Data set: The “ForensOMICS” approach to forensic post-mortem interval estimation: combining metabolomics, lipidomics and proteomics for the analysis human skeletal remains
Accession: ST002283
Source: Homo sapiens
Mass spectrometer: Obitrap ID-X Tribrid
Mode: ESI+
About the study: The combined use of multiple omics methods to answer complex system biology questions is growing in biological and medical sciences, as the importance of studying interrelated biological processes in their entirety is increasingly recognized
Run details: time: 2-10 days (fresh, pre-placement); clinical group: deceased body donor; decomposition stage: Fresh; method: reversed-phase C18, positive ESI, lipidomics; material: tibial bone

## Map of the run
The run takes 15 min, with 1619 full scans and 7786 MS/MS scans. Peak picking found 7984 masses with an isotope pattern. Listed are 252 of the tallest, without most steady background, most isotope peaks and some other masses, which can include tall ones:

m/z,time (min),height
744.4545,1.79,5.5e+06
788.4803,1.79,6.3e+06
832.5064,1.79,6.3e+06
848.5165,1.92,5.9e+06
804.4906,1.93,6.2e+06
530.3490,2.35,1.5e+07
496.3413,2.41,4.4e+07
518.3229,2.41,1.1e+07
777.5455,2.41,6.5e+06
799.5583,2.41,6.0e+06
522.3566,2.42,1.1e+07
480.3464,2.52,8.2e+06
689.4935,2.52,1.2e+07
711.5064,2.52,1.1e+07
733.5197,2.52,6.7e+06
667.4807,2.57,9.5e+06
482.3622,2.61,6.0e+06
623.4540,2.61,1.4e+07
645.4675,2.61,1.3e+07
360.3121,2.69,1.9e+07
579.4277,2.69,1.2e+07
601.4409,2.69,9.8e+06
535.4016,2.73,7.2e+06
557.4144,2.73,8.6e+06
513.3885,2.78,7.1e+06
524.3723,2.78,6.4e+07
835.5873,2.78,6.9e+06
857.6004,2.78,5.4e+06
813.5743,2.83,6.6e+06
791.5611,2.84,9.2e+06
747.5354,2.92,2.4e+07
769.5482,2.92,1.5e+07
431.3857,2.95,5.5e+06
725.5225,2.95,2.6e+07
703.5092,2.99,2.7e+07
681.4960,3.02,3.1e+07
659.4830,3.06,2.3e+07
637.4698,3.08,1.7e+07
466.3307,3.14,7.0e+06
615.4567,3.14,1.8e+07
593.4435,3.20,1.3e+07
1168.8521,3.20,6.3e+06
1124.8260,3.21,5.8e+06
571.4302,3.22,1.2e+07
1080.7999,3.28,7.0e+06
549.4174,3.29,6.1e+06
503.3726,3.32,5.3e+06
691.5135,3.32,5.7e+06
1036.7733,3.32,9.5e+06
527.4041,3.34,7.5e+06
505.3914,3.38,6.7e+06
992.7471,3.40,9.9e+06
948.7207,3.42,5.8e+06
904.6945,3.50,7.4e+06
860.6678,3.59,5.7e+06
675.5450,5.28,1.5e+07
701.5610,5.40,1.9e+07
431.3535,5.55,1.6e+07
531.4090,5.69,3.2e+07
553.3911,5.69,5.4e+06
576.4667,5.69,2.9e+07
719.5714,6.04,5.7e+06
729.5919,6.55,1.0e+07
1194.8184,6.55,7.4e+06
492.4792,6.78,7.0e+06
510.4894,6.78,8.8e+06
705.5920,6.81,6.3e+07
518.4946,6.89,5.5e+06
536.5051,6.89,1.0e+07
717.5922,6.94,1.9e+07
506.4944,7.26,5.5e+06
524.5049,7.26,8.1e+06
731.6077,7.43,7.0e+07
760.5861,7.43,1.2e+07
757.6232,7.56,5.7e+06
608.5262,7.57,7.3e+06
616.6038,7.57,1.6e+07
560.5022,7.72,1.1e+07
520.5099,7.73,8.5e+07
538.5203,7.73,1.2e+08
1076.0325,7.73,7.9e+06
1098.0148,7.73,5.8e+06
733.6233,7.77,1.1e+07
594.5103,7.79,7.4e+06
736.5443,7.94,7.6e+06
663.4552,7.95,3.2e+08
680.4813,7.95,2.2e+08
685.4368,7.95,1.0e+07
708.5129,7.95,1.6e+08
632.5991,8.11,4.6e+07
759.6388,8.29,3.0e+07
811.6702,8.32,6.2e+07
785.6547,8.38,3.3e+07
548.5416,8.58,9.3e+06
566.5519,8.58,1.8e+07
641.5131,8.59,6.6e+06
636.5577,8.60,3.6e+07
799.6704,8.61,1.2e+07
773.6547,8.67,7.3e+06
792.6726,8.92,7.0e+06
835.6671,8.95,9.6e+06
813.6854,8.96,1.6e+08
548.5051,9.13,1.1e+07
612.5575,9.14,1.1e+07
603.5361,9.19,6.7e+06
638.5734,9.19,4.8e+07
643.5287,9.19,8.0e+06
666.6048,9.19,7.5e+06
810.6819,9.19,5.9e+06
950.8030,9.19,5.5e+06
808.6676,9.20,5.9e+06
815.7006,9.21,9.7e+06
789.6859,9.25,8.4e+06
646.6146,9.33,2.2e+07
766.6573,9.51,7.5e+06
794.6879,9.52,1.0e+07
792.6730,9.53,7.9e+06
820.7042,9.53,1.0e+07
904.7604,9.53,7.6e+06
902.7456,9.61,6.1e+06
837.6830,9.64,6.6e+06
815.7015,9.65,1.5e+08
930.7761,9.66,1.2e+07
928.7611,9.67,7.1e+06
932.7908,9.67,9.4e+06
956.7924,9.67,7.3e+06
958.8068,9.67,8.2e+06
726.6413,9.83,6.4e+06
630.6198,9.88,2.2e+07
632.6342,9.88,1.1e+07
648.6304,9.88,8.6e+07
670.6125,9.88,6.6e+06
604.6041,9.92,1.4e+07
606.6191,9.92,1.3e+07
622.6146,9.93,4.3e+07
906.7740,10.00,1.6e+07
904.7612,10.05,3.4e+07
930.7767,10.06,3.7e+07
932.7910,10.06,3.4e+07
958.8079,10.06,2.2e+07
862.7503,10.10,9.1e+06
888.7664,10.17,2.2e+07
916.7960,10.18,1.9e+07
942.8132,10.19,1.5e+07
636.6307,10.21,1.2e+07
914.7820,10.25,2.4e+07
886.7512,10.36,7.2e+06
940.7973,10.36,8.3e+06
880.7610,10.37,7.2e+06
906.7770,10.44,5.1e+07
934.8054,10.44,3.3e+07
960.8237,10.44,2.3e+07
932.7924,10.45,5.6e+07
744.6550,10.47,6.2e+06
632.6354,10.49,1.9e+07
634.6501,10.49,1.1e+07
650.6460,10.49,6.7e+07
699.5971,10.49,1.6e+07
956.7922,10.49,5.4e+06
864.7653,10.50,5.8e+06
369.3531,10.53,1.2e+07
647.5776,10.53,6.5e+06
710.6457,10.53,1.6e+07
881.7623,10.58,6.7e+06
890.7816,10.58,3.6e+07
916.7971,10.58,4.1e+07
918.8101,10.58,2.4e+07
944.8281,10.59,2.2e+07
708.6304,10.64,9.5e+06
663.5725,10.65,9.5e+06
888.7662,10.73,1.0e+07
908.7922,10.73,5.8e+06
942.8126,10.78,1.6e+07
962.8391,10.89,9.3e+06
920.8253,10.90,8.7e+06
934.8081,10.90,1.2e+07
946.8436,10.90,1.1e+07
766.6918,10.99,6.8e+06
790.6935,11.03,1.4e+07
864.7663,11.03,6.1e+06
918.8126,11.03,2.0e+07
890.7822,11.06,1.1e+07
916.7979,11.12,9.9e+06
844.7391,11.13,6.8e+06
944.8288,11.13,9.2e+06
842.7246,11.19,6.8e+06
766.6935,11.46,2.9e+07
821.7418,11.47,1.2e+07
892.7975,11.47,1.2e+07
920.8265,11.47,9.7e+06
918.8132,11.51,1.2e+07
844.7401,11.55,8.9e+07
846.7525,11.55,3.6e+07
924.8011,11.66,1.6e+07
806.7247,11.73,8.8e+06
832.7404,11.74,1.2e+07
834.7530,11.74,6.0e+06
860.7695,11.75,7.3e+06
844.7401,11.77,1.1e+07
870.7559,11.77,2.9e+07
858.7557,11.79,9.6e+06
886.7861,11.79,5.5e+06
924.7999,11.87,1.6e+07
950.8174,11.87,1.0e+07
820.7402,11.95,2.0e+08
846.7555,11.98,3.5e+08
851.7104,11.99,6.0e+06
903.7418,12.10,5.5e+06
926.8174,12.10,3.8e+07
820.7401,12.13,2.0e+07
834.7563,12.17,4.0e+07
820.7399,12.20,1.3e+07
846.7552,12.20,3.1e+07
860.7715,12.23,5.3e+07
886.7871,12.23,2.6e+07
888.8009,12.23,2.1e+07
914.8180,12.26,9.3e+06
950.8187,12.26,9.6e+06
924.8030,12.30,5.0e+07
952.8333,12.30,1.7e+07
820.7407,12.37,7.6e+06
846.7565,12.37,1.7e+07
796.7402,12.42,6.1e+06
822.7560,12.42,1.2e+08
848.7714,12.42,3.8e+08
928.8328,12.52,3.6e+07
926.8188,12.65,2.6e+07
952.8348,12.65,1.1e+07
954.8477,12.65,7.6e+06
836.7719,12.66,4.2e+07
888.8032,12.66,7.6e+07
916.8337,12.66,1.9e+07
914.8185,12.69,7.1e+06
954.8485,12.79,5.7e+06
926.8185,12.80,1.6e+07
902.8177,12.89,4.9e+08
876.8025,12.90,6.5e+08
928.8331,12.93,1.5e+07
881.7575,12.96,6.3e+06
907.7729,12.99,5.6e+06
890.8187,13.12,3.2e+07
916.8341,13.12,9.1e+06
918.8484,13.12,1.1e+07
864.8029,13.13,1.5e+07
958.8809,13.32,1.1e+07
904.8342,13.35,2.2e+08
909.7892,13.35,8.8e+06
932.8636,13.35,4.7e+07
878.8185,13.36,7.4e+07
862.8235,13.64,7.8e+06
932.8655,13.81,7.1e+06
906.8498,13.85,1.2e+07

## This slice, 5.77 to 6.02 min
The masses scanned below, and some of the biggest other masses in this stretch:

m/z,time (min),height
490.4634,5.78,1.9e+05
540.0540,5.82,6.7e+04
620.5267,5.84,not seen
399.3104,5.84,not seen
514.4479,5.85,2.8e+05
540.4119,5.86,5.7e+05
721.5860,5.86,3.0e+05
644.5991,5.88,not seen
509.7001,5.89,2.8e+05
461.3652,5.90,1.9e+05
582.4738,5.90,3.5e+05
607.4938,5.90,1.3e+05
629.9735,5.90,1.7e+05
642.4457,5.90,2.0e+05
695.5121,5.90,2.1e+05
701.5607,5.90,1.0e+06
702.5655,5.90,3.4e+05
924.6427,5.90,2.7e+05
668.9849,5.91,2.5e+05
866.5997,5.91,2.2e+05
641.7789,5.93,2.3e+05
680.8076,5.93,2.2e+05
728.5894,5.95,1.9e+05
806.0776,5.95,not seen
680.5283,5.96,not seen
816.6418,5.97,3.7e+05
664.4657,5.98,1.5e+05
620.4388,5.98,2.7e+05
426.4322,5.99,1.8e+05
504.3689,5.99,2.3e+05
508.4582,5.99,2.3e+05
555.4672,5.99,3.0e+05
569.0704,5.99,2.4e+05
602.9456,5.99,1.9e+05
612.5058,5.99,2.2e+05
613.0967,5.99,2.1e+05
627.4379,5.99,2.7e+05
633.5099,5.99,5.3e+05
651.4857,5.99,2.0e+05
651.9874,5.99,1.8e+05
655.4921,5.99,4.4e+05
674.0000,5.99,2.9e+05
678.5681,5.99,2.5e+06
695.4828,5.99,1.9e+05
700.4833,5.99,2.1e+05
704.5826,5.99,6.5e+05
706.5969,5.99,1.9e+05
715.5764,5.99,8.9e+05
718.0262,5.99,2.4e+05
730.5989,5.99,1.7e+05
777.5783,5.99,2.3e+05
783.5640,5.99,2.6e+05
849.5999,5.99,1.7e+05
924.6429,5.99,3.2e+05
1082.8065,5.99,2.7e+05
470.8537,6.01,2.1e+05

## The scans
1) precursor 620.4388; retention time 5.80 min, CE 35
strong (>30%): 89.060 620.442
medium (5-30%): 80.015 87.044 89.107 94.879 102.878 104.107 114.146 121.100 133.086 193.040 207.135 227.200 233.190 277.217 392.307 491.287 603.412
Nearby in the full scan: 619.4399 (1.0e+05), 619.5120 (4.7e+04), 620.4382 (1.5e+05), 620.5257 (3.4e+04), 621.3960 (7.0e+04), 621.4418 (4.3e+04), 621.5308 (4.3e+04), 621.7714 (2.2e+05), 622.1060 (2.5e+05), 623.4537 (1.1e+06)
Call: Losses from the precursor: NH3 to 603.412. Small ions: 104.107 C5H14NO+, 89.107 C4H13N2+, 89.060 C4H9O2+, 87.044 C4H7O2+. Often a marker: 104.107 (choline), 89.060 (polyethylene glycol unit); isomers are possible.

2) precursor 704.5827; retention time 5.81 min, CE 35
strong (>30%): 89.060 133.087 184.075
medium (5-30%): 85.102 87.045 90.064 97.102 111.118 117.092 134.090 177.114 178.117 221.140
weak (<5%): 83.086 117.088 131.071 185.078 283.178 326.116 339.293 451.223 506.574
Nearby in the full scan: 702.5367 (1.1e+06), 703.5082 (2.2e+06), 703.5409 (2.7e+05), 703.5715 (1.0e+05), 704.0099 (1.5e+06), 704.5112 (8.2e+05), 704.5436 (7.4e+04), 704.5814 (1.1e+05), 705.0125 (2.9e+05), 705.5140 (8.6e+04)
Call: Small ions: 97.102 C7H13+, 89.060 C4H9O2+, 87.045 C4H7O2+, 85.102 C6H13+. Often a marker: 89.060 (polyethylene glycol unit); isomers are possible. The spectrum may be mixed.

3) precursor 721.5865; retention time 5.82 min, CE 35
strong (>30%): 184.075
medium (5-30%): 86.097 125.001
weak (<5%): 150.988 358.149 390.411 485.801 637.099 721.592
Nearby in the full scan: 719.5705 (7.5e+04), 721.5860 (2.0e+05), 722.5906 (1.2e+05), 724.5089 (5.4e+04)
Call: Likely formula C39H81N2O7P ([M+H]+, ion C39H82N2O7P+). This scan alone may not settle the call.
Peak assignments:
- 721.592 precursor
- 184.075 C12H10NO+
- 125.001 C2H6O4P+
- 86.097 C5H12N+

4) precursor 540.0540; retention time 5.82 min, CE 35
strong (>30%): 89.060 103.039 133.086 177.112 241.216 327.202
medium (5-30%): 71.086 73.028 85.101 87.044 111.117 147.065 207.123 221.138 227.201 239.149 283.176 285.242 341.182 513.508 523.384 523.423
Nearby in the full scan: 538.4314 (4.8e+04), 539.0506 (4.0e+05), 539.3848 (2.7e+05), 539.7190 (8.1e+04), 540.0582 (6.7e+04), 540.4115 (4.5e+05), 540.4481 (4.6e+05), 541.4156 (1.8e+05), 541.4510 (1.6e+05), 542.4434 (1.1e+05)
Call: Small ions: 147.065 C6H11O4+, 111.117 C8H15+, 103.039 C4H7O3+, 89.060 C4H9O2+, 87.044 C4H7O2+, 85.101 C6H13+, 73.028 C3H5O2+, 71.086 C5H11+. Often a marker: 89.060 (polyethylene glycol unit); isomers are possible. The spectrum may be mixed.

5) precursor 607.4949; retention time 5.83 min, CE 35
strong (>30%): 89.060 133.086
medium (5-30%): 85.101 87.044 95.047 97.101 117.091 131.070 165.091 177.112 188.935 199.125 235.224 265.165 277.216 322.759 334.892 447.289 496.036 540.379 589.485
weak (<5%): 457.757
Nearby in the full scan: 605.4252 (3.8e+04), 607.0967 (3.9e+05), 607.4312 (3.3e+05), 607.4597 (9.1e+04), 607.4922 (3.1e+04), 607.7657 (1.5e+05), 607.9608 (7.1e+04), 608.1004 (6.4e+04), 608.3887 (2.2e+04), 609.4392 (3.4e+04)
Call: Tentative composition C37H67O6+. The spectrum may be mixed.
Peak assignments:
- 277.216 C18H29O2+
- 265.165 C12H25O6+
- 165.091 C10H13O2+
- 131.070 C6H11O3+
- 117.091 C6H13O2+
- 97.101 C7H13+
- 87.044 C4H7O2+
- 85.101 C6H13+

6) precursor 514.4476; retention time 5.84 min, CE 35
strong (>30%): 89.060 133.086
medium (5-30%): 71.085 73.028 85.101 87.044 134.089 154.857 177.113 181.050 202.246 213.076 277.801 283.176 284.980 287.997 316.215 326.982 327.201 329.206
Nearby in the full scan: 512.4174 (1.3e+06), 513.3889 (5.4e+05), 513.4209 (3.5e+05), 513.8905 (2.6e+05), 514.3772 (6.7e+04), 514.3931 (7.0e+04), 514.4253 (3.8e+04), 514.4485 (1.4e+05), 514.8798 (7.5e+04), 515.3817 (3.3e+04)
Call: Small ions: 89.060 C4H9O2+, 87.044 C4H7O2+, 85.101 C6H13+, 73.028 C3H5O2+, 71.085 C5H11+. Often a marker: 89.060 (polyethylene glycol unit); isomers are possible. The spectrum may be mixed.

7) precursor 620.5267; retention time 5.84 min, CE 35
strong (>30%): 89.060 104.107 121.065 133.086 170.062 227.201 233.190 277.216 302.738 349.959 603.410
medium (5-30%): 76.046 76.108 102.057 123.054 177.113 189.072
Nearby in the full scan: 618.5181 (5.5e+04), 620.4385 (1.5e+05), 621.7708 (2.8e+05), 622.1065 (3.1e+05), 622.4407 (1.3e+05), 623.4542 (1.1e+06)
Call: Tentative composition C38H70NO5+. This ion alone may not settle the call.
Peak assignments:
- 277.216 C18H29O2+
- 233.190 C16H25O+
- 227.201 C14H27O2+
- 121.065 C8H9O+
- 104.107 C5H14NO+

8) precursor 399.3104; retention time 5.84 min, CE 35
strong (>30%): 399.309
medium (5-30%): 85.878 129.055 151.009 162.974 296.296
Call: Tentative composition C21H44NaO5+. This ion alone may not settle the call.

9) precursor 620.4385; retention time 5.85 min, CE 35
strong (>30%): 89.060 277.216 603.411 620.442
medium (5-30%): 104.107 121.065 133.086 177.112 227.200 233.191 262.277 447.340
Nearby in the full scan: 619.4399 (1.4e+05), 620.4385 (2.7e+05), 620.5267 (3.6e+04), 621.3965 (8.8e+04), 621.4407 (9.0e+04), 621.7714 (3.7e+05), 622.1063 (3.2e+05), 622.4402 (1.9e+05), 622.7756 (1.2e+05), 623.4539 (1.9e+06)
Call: Losses from the precursor: NH3 to 603.411. Small ions: 121.065 C8H9O+, 104.107 C5H14NO+, 89.060 C4H9O2+. Often a marker: 104.107 (choline), 89.060 (polyethylene glycol unit); isomers are possible.

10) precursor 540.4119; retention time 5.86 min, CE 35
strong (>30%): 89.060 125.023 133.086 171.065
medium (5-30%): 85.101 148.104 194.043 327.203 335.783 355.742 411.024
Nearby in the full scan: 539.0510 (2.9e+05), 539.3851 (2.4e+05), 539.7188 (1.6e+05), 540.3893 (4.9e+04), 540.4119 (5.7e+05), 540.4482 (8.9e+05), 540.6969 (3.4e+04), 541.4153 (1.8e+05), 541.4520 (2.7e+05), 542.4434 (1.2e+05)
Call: Tentative composition C27H58NO9+. The spectrum may be mixed.
Ranked candidates for C27H54O9 [M+NH4]+:
- 0.42 CCCCCCCCCCCCCOCCOCCOCCOCCOCCOCCOCC(=O)O
- 0.58 something else
Peak assignments:
- 171.065 C8H11O4+
- 125.023 C6H5O3+
- 89.060 C4H9O2+
- 85.101 C6H13+

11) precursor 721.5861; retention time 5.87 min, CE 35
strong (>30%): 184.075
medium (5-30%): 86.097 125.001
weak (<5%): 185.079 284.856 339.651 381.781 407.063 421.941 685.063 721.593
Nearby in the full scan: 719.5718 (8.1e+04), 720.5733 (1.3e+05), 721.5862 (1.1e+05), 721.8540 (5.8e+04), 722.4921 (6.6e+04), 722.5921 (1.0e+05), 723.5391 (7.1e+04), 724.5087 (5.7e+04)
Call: Likely formula C39H81N2O7P ([M+H]+, ion C39H82N2O7P+).
Peak assignments:
- 721.593 precursor
- 184.075 C12H10NO+
- 86.097 C5H12N+

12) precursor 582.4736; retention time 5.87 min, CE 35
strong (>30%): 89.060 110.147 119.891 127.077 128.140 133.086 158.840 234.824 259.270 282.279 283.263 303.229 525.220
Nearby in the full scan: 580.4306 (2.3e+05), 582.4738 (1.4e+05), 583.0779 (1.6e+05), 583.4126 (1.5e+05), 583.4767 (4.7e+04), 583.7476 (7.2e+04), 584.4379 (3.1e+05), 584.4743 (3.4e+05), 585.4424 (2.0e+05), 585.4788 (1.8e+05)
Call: Tentative composition C34H64NO6+. The spectrum may be mixed.

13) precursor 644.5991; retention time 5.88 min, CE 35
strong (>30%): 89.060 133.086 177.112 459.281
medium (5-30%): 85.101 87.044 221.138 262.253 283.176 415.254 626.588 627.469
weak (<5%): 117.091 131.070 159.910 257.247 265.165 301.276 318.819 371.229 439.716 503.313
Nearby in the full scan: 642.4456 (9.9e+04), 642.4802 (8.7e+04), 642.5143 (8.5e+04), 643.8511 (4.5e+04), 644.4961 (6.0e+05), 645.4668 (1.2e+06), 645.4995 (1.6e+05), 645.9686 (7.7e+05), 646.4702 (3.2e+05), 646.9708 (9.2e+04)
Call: Small ions: 89.060 C4H9O2+, 87.044 C4H7O2+, 85.101 C6H13+. Often a marker: 89.060 (polyethylene glycol unit); isomers are possible.

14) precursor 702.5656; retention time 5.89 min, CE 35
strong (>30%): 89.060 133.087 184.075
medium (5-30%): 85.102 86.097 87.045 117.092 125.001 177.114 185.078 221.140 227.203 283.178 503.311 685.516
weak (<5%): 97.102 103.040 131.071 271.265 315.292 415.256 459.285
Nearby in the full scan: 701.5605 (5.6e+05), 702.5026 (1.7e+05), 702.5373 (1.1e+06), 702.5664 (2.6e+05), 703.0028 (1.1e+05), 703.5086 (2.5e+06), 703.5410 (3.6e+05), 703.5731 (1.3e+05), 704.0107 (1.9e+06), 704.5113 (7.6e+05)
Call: Small ions: 89.060 C4H9O2+, 87.045 C4H7O2+, 86.097 C5H12N+, 85.102 C6H13+. Often a marker: 89.060 (polyethylene glycol unit); isomers are possible. The spectrum may be mixed.

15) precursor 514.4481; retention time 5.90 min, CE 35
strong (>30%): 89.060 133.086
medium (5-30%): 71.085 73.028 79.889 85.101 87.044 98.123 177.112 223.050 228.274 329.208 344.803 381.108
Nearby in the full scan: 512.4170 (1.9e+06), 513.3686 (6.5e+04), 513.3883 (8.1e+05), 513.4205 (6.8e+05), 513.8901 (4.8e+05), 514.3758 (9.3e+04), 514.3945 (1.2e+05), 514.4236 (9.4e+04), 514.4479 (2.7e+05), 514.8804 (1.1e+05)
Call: Small ions: 89.060 C4H9O2+, 87.044 C4H7O2+, 85.101 C6H13+, 73.028 C3H5O2+, 71.085 C5H11+. Often a marker: 89.060 (polyethylene glycol unit); isomers are possible. The spectrum may be mixed.

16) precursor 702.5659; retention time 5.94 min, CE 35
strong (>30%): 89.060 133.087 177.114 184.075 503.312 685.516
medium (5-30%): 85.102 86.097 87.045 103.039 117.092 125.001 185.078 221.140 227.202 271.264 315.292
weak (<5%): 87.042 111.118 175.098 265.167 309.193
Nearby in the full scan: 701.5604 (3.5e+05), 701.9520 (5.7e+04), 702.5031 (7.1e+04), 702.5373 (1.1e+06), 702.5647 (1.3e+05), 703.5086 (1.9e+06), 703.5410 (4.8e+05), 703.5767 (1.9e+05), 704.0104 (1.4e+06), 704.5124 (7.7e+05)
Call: Small ions: 103.039 C4H7O3+, 89.060 C4H9O2+, 87.045 C4H7O2+, 86.097 C5H12N+, 85.102 C6H13+. Often a marker: 89.060 (polyethylene glycol unit); isomers are possible. The spectrum may be mixed.

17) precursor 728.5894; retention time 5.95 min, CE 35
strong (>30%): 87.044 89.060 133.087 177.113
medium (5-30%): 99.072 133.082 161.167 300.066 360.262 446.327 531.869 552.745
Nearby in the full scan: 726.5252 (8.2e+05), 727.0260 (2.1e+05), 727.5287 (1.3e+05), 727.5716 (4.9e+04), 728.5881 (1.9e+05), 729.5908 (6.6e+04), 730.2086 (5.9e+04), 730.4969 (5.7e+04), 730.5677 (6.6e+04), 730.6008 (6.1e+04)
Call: [M+NH4]+ of C38H78O11; a weak lead is CCCCCCCCCCCCCCCCCCOCCOCCOCCOCCOCCOCCOCCOCCOCCOCCO or something close to it.

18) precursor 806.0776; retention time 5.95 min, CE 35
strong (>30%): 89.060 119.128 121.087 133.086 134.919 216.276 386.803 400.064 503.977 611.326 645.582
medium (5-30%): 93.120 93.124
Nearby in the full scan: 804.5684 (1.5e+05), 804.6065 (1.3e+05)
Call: Small ions: 89.060 C4H9O2+. Often a marker: 89.060 (polyethylene glycol unit); isomers are possible.

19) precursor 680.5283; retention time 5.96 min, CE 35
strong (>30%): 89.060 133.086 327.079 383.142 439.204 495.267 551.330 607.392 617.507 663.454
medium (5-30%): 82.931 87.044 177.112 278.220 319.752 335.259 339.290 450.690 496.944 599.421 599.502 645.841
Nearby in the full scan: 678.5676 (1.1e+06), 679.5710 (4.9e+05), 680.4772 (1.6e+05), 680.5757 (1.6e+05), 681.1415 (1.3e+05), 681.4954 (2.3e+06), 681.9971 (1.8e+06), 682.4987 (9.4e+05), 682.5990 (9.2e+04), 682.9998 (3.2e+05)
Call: Small ions: 89.060 C4H9O2+, 87.044 C4H7O2+. Often a marker: 89.060 (polyethylene glycol unit); isomers are possible.

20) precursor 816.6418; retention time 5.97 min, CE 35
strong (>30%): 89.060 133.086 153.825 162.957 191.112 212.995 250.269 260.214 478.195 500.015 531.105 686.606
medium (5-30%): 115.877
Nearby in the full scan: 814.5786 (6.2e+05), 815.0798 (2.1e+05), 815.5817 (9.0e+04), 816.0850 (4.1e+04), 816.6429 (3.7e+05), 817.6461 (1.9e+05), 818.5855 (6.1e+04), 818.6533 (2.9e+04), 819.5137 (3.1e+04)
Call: Tentative composition C42H90NO13+. This scan alone may not settle the call. Some main peaks are unassigned, so the spectrum may be mixed.

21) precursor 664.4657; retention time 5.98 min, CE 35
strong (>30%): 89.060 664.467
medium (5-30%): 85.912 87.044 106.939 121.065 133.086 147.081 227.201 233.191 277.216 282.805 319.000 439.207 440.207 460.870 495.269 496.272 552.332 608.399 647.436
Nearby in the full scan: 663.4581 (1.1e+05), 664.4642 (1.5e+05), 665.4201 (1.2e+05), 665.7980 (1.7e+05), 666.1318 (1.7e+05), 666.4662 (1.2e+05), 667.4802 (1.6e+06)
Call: Tentative composition C34H66NO11+.
Peak assignments:
- 664.467 precursor
- 647.436 C34H63O11+ loss of NH3
- 608.399 C30H58NO11+ loss of C4H8
- 277.216 C18H29O2+
- 233.191 C16H25O+
- 227.201 C14H27O2+
- 147.081 C10H11O+
- 121.065 C8H9O+
- 89.060 C4H9O2+
- 87.044 C4H7O2+

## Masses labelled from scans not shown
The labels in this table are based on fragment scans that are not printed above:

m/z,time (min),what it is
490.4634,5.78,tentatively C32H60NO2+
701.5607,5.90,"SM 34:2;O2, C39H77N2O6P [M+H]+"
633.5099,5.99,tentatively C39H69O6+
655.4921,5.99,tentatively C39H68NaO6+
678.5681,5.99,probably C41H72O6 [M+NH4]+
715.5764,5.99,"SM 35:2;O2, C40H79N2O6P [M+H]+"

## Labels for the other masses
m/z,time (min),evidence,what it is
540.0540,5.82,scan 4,unknown
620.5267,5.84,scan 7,"tentatively C38H70NO5+ (not in the survey scan, so doubtful)"
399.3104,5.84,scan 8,"tentatively C21H44NaO5+ (not in the survey scan, so doubtful)"
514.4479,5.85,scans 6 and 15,unknown
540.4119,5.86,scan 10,tentatively C27H58NO9+ (the spectrum may be mixed)
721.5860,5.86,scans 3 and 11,probably C39H81N2O7P [M+H]+
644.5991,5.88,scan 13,unknown
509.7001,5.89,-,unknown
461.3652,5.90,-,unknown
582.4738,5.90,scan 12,tentatively C34H64NO6+ (the spectrum may be mixed)
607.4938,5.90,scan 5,tentatively C37H67O6+ (the spectrum may be mixed)
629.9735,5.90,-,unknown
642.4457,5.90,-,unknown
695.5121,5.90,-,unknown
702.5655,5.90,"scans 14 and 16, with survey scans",probably an isotope peak of 701.5607
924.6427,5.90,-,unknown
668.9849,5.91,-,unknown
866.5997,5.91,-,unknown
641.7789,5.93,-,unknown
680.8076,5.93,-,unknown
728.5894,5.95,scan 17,"tentatively CCCCCCCCCCCCCCCCCCOCCOCCOCCOCCOCCOCCOCCOCCOCCOCCO or an isomer, C38H78O11 [M+NH4]+, usually a lab contaminant"
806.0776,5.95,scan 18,unknown
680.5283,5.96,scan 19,unknown
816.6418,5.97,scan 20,tentatively C42H90NO13+ (the spectrum may be mixed)
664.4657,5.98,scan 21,tentatively C34H66NO11+
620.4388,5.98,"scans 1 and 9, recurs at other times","unknown (perhaps background, or a peak's tail)"
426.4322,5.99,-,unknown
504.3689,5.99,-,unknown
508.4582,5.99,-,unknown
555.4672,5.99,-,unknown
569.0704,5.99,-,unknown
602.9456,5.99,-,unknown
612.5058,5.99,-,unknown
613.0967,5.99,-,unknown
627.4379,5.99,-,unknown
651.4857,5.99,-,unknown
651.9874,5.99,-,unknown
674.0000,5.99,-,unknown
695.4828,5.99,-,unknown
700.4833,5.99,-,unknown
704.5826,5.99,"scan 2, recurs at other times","unknown (perhaps background, or a peak's tail)"
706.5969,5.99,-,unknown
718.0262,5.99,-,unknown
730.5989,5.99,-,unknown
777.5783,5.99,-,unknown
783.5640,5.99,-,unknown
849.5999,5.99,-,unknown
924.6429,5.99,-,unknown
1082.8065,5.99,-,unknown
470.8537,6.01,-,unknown